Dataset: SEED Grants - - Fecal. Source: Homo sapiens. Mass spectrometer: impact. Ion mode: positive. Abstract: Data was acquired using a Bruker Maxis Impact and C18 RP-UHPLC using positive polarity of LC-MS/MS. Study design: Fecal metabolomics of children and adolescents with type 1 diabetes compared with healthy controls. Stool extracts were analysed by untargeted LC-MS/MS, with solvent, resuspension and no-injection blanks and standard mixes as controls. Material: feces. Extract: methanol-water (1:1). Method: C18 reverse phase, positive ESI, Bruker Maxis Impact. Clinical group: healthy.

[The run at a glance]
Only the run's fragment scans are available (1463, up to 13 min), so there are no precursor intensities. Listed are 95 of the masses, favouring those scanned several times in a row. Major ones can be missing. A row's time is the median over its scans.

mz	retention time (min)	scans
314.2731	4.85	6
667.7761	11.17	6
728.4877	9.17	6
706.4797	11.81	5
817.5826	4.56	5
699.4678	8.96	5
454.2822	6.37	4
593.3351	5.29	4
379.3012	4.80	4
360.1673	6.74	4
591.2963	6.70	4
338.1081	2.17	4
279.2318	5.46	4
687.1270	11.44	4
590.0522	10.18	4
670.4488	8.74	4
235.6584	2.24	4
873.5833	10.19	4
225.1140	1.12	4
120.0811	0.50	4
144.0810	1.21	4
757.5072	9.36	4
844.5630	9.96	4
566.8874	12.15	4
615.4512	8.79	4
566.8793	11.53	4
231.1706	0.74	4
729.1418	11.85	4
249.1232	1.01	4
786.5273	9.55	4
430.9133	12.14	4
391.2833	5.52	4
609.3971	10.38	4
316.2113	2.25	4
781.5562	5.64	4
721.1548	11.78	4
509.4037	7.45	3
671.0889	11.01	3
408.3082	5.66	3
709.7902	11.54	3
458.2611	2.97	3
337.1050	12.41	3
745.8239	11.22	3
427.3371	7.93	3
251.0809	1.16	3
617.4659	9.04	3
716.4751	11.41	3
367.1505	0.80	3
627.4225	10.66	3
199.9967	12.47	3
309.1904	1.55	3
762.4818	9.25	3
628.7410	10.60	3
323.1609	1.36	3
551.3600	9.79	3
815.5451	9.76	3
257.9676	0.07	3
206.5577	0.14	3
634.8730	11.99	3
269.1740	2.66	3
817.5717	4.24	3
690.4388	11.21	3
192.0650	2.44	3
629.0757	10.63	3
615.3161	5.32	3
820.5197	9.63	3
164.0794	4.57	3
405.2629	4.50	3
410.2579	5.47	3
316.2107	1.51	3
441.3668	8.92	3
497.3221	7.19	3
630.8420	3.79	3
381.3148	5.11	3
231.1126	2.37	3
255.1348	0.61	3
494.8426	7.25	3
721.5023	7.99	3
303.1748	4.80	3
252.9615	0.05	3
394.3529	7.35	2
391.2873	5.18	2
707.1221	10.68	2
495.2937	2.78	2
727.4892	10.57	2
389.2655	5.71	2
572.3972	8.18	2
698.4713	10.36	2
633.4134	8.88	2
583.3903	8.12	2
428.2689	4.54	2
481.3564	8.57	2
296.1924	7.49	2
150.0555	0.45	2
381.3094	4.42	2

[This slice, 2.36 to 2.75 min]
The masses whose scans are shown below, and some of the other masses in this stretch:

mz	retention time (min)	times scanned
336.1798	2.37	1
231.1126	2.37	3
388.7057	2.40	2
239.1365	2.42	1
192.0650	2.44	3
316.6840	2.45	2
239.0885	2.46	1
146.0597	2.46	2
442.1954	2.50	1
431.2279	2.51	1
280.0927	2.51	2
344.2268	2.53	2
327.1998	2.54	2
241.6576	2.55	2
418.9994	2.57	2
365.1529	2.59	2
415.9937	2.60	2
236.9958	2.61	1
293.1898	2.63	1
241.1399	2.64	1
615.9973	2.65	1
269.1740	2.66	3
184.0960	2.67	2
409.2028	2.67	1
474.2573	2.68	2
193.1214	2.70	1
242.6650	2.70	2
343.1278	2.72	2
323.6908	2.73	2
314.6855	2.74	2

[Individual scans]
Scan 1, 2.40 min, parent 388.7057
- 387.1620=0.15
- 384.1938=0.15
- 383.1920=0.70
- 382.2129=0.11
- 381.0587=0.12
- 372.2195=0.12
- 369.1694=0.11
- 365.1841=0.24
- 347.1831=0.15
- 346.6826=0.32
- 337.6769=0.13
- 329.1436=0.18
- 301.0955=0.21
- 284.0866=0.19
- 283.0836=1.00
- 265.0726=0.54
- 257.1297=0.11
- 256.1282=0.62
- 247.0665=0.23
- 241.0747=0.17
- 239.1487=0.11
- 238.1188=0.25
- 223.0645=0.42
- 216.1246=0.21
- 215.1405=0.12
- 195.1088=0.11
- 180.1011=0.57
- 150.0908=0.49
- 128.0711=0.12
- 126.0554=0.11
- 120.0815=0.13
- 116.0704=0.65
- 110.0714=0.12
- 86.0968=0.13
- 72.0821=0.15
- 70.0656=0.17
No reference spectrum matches. No confident formula. Fragments with one fitting formula: 116.0704 C5H10NO2+, 86.0968 C5H12N+, 72.0821 C4H10N+, 70.0656 C4H8N+. Commonly read as 70.0656 (proline immonium), though other structures fit.

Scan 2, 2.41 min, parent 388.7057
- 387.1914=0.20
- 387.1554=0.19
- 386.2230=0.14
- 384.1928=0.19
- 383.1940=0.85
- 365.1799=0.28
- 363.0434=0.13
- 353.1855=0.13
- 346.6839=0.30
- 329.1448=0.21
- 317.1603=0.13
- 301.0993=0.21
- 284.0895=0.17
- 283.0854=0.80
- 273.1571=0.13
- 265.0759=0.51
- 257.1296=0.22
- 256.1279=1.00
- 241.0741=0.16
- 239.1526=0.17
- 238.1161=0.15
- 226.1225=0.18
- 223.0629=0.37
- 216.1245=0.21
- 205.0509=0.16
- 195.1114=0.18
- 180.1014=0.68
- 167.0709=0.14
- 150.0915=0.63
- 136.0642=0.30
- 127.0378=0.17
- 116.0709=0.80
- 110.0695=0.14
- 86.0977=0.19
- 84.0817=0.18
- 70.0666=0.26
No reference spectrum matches. No confident formula. Fragments with one fitting formula: 116.0709 C5H10NO2+, 86.0977 C5H12N+, 84.0817 C5H10N+, 70.0666 C4H8N+. Commonly read as 86.0977 (leucine or isoleucine immonium), 84.0817 (lysine or pipecolate immonium), 70.0666 (proline immonium), though other structures fit.

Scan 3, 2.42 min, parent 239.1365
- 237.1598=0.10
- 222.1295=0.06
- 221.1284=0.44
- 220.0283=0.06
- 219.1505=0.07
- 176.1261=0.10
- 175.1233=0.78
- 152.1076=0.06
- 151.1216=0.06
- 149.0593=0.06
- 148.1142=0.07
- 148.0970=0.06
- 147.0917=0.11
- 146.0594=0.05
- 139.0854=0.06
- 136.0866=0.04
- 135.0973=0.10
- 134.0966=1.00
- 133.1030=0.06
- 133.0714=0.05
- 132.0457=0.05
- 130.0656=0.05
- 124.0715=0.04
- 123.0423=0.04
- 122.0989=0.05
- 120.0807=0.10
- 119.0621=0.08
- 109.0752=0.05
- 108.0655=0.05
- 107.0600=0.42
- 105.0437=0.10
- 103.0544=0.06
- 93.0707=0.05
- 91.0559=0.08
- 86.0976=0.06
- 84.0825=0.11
Ion C12H19N2O3+, likely [M+H]+ of C12H18N2O3; structure open. This scan alone may not settle the call.
Peak assignments:
221.1284 C12H17N2O2+ (loss of H2O)
175.1233 C11H15N2+ (loss of CH2O2 + H2O)
152.1076 C9H14NO+ (loss of C3H5NO2)
149.0593 C9H9O2+ (loss of C3H10N2O)
148.1142 C10H14N+ (loss of C2H5NO3)
148.0970 C6H14NO3+ (loss of C6H5N)
147.0917 C9H11N2+ (loss of C3H8O3)
146.0594 C9H8NO+
139.0854 C7H11N2O+ (loss of C5H8O2)
134.0966 C9H12N+ (loss of C3H7NO3)
133.1030 C10H13+ (loss of C2H6N2O3)
130.0656 C9H8N+
120.0807 C8H10N+ (loss of C4H9NO3)
119.0621 C7H7N2+ (loss of C5H12O3)
109.0752 C6H9N2+ (loss of C6H10O3)
107.0600 C6H7N2+ (loss of C6H12O3)
105.0437 C6H5N2+ (loss of C6H14O3)
103.0544 C8H7+ (loss of C4H12N2O3)
93.0707 C7H9+ (loss of C5H10N2O3)
91.0559 C7H7+ (loss of C5H12N2O3)
86.0976 C5H12N+ (loss of C7H7NO3)
84.0825 C5H10N+ (loss of C7H9NO3)

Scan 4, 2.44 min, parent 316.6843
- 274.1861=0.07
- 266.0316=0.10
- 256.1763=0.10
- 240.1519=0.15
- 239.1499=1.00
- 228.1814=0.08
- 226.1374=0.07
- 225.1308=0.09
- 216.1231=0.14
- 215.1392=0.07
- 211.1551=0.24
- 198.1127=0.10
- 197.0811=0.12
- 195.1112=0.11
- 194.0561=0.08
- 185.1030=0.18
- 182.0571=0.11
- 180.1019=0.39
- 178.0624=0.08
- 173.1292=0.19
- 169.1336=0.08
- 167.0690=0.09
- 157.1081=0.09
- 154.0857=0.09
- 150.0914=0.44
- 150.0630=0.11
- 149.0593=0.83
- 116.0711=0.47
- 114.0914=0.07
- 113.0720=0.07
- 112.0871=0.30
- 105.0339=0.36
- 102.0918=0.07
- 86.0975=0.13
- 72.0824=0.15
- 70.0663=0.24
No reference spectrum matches. No confident formula. Fragments with one fitting formula: 116.0711 C5H10NO2+, 113.0720 C5H9N2O+, 86.0975 C5H12N+, 72.0824 C4H10N+, 70.0663 C4H8N+. Commonly read as 70.0663 (proline immonium), though other structures fit.

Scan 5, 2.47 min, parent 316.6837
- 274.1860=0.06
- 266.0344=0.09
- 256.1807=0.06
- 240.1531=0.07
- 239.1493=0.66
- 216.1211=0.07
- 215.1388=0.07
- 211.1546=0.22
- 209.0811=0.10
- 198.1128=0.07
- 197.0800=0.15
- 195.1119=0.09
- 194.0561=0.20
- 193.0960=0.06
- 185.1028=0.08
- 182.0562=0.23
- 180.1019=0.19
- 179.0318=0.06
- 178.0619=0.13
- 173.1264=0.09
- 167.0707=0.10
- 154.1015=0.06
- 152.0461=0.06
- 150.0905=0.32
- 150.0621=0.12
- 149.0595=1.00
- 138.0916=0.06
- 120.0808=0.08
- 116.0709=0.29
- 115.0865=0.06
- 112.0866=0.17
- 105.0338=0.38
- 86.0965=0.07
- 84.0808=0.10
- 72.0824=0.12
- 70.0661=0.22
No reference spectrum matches. No confident formula. Fragments with one fitting formula: 116.0709 C5H10NO2+, 115.0865 C5H11N2O+, 86.0965 C5H12N+, 84.0808 C5H10N+, 72.0824 C4H10N+, 70.0661 C4H8N+. Commonly read as 70.0661 (proline immonium), though other structures fit.

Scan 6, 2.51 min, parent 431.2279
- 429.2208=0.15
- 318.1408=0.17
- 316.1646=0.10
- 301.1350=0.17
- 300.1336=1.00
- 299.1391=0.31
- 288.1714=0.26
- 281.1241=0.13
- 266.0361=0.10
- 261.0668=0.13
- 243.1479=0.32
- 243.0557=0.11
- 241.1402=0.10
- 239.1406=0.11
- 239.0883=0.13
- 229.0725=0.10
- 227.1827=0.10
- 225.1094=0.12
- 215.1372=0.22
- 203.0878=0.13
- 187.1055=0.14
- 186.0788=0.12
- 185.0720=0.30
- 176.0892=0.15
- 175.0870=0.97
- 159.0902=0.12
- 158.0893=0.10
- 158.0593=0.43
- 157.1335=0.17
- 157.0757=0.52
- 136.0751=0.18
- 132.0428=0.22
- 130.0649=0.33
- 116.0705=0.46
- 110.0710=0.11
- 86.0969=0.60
Ion C22H31N4O5+, likely [M+H]+ of C22H30N4O5; structure open.
Peak assignments:
316.1646 C17H22N3O3+ (loss of C5H9NO2)
300.1336 C16H18N3O3+ (loss of C6H13NO2)
288.1714 C16H22N3O2+ (loss of C6H9NO3)
281.1241 C12H17N4O4+ (loss of C10H14O)
239.1406 C12H19N2O3+ (loss of C10H12N2O2)
239.0883 C19H11+
229.0725 C11H9N4O2+
227.1827 C17H23+
203.0878 C16H11+
185.0720 C11H9N2O+
175.0870 C10H11N2O+
157.1335 C8H17N2O+
157.0757 C10H9N2+
136.0751 C8H10NO+
130.0649 C9H8N+
116.0705 C5H10NO2+
110.0710 C5H8N3+
86.0969 C5H12N+

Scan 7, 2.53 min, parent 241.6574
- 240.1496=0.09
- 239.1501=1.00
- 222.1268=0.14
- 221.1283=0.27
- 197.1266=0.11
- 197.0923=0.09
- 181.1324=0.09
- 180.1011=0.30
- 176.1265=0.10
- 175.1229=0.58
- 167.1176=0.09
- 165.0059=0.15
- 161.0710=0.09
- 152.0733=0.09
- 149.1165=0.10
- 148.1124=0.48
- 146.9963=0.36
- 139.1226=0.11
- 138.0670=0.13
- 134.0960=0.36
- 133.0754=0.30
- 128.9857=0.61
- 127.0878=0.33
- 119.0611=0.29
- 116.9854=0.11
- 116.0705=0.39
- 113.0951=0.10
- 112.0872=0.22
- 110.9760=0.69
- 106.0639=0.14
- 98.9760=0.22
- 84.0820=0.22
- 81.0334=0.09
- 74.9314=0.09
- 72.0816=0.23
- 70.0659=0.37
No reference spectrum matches. No confident formula.

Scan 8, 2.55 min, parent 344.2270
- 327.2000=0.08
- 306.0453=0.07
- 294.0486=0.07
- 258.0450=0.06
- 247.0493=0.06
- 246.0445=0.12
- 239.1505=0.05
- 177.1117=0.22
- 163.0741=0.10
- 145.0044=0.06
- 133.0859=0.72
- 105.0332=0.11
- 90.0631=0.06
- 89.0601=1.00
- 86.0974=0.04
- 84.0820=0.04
heptaethylene glycol, OCCOCCOCCOCCOCCOCCOCCO; C14H30O8, [M+NH4]+. No standard was run. Class: Organooxygen compounds.
Ranked candidates for C14H30O8 [M+NH4]+:
heptaethylene glycol, OCCOCCOCCOCCOCCOCCOCCO 0.91
something else 0.09
Peak assignments:
327.2000 C14H31O8+ (loss of NH3)
239.1505 C10H23O6+ (loss of C4H11NO2)
177.1117 C8H17O4+
163.0741 C10H11O2+
133.0859 C6H13O3+
105.0332 C7H5O+
89.0601 C4H9O2+

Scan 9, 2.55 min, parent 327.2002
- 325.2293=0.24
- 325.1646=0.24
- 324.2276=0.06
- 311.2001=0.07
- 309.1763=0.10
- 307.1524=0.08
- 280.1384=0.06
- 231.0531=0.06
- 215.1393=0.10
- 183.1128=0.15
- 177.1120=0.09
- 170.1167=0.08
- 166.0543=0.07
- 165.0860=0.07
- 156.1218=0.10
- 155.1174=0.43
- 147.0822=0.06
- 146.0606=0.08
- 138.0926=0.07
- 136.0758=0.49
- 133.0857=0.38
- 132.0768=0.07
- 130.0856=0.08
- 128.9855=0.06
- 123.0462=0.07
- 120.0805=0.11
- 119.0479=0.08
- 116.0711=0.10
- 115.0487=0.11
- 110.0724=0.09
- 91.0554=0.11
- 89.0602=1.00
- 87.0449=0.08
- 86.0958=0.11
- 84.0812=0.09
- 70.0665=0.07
Elutes with scan 8, and the two masses fit one molecule, C14H30O8, as [M+NH4]+ there and [M+H]+ here. Without that clue: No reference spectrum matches. No confident formula. Fragments with one fitting formula: 116.0711 C5H10NO2+, 89.0602 C4H9O2+, 87.0449 C4H7O2+, 86.0958 C5H12N+, 84.0812 C5H10N+, 70.0665 C4H8N+. Commonly read as 89.0602 (polyethylene glycol unit), though other structures fit.

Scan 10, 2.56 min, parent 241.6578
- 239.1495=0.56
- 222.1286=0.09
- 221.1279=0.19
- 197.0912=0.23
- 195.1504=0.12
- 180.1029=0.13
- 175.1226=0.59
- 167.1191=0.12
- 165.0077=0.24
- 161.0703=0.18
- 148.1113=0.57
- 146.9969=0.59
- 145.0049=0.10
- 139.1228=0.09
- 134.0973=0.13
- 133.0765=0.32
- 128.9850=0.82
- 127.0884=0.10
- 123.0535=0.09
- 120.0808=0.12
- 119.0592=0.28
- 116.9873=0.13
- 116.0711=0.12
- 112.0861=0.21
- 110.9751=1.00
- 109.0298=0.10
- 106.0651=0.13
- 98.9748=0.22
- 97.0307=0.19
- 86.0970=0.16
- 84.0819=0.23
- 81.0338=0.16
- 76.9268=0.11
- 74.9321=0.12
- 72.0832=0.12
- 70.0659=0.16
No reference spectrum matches. No confident formula.

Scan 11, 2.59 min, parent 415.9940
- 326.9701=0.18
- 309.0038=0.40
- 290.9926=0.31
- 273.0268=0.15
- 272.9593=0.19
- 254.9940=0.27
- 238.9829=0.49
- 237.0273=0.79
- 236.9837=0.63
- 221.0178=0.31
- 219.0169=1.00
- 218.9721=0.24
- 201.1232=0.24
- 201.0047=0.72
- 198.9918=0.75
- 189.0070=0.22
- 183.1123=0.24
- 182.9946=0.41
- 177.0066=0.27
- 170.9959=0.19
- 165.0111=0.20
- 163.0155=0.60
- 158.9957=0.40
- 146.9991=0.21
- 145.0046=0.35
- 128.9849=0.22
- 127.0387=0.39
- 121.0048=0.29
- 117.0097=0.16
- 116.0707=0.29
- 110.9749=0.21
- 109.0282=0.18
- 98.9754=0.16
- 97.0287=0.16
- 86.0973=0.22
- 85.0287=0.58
Reads as metal adduct ion.

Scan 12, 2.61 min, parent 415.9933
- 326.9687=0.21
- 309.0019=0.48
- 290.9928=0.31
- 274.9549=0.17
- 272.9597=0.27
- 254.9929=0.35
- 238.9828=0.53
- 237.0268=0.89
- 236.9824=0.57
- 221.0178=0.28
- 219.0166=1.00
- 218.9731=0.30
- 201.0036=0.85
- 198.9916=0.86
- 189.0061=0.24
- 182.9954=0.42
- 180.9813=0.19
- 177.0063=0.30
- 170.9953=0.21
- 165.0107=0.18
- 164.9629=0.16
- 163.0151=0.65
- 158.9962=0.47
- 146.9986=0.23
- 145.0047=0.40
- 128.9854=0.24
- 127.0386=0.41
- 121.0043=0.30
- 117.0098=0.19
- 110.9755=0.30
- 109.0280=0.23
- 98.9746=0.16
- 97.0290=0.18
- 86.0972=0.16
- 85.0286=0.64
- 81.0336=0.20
Reads as metal adduct ion.

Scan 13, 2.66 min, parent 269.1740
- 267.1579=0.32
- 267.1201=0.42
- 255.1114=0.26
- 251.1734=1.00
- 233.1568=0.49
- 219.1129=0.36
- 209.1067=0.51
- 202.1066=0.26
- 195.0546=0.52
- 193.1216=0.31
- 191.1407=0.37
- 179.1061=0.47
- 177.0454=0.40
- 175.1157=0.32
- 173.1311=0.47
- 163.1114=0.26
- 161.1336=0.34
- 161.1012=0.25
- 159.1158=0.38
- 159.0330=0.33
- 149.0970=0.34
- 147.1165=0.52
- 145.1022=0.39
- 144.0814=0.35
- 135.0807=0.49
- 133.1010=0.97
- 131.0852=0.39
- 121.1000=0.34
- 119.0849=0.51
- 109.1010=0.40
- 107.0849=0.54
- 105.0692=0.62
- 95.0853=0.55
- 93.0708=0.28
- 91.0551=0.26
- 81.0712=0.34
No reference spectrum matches. No confident formula. Fragments with one fitting formula: 93.0708 C7H9+, 81.0712 C6H9+.

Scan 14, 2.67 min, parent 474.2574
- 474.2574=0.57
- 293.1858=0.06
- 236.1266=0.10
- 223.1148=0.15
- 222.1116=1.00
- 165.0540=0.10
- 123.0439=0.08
[M+H]+ of C25H35N3O6, probably Di-dihydrocaffeoyl spermidine, O=C(CCc1ccc(O)c(O)c1)NCCCCNCCCNC(=O)CCc1ccc(O)c(O)c1. Class: Phenols.
Ranked candidates for C25H35N3O6 [M+H]+:
Di-dihydrocaffeoyl spermidine, O=C(CCc1ccc(O)c(O)c1)NCCCCNCCCNC(=O)CCc1ccc(O)c(O)c1 0.79
NCCCCN(CCCNC(=O)CCc1ccc(O)c(O)c1)C(=O)CCc1ccc(O)c(O)c1 0.06
NCCCNCCCCN(C(=O)CCc1ccc(O)c(O)c1)C(=O)CCc1ccc(O)c(O)c1 0.03
NCCCN(CCCCNC(=O)CCc1ccc(O)c(O)c1)C(=O)CCc1ccc(O)c(O)c1 0.03
something else 0.09
Peak assignments:
474.2574 precursor
293.1858 C16H25N2O3+ (loss of C9H11NO3)
123.0439 C7H7O2+

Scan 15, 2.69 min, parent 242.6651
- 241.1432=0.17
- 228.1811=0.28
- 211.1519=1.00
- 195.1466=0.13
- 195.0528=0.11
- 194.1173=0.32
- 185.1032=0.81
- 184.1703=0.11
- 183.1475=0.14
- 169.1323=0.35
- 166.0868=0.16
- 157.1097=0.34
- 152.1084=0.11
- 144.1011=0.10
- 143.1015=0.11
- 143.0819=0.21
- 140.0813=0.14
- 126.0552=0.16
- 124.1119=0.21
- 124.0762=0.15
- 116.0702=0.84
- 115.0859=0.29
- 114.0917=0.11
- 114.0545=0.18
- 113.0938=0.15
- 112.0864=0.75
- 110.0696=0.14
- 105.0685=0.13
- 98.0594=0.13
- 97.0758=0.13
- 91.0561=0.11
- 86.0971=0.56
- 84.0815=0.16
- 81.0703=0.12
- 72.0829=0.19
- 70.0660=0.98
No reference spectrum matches. No confident formula.

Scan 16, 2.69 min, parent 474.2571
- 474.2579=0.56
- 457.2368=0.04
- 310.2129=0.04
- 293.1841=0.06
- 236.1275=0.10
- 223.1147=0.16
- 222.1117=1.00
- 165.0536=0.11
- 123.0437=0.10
[M+H]+ of C25H35N3O6, probably Di-dihydrocaffeoyl spermidine, O=C(CCc1ccc(O)c(O)c1)NCCCCNCCCNC(=O)CCc1ccc(O)c(O)c1.
Ranked candidates for C25H35N3O6 [M+H]+:
Di-dihydrocaffeoyl spermidine, O=C(CCc1ccc(O)c(O)c1)NCCCCNCCCNC(=O)CCc1ccc(O)c(O)c1 0.78
NCCCCN(CCCNC(=O)CCc1ccc(O)c(O)c1)C(=O)CCc1ccc(O)c(O)c1 0.06
NCCCNCCCCN(C(=O)CCc1ccc(O)c(O)c1)C(=O)CCc1ccc(O)c(O)c1 0.03
NCCCN(CCCCNC(=O)CCc1ccc(O)c(O)c1)C(=O)CCc1ccc(O)c(O)c1 0.03
something else 0.10
Peak assignments:
474.2579 precursor
457.2368 C25H33N2O6+ (loss of NH3)
310.2129 C16H28N3O3+ (loss of C9H8O3)
123.0437 C7H7O2+

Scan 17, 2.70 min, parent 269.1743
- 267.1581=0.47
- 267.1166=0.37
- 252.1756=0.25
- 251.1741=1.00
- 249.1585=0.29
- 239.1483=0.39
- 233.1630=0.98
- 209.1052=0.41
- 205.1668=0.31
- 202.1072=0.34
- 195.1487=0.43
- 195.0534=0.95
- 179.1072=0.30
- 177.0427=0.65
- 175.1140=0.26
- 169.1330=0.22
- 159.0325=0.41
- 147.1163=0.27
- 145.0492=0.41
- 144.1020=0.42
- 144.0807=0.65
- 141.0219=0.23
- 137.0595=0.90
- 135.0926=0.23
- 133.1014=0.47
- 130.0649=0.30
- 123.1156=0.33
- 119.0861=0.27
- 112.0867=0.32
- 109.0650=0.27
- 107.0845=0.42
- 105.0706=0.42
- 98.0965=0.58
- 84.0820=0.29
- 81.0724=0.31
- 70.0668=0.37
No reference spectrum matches. No confident formula. Precursor loses C6H10O4 to 123.1156. Fragments with one fitting formula: 98.0965 C6H12N+, 84.0820 C5H10N+, 70.0668 C4H8N+. Commonly read as 84.0820 (lysine or pipecolate immonium), 70.0668 (proline immonium), though other structures fit.

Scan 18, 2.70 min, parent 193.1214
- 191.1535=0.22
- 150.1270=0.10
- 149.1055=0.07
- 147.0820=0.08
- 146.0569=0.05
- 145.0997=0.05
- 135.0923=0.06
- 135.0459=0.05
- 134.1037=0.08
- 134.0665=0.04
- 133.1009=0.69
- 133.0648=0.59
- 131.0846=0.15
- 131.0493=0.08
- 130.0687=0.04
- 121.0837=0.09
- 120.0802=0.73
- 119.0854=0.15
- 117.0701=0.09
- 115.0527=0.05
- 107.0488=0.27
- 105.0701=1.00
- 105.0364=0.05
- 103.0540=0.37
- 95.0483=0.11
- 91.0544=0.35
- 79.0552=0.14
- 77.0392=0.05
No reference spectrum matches. No confident formula. Precursor loses C2H4O2 to 133.1009. Fragments with one fitting formula: 79.0552 C6H7+.

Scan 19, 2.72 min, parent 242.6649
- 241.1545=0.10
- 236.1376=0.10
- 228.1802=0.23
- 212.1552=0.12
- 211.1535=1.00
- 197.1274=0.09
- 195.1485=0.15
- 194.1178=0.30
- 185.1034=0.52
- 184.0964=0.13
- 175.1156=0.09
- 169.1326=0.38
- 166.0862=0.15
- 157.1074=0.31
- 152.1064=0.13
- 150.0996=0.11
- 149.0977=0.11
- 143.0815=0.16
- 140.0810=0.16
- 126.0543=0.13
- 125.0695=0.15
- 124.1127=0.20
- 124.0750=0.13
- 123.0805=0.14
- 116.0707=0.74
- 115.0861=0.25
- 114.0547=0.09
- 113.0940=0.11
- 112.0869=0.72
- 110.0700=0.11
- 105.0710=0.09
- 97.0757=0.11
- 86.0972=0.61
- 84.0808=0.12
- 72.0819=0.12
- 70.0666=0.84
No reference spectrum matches. No confident formula.

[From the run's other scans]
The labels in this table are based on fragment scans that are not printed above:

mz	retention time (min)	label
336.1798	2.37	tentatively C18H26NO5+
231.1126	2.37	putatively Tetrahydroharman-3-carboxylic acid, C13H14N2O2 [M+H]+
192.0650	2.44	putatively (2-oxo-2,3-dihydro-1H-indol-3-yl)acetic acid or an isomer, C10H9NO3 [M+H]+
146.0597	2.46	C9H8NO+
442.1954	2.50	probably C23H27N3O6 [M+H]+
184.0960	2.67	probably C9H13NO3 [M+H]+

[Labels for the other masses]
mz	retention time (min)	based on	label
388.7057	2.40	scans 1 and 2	unknown
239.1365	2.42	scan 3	probably C12H18N2O3 [M+H]+
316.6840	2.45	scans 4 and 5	unknown
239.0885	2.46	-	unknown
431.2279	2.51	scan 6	probably C22H30N4O5 [M+H]+
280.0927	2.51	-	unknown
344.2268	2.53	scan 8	heptaethylene glycol, C14H30O8 [M+NH4]+, usually a lab contaminant
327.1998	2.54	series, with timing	probably [M+H]+ of the molecule that gives 344.2268 (heptaethylene glycol), usually a lab contaminant
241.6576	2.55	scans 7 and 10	unknown
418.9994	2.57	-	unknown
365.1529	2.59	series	likely an ethoxylated polymer, one of a series 44.026 Da apart in neutral mass
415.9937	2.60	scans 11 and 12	probably a metal adduct ion
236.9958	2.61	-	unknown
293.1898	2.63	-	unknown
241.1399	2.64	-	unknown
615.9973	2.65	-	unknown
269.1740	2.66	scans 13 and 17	unknown
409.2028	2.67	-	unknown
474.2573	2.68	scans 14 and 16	likely Di-dihydrocaffeoyl spermidine, C25H35N3O6 [M+H]+
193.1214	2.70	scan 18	unknown
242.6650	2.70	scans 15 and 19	unknown
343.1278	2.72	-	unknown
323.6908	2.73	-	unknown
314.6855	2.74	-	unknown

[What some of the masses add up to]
- At 2.53 min, 2 masses probably come from one molecule, heptaethylene glycol (C14H30O8), usually a lab contaminant: 344.2268 [M+NH4]+ and 327.1998 [M+H]+.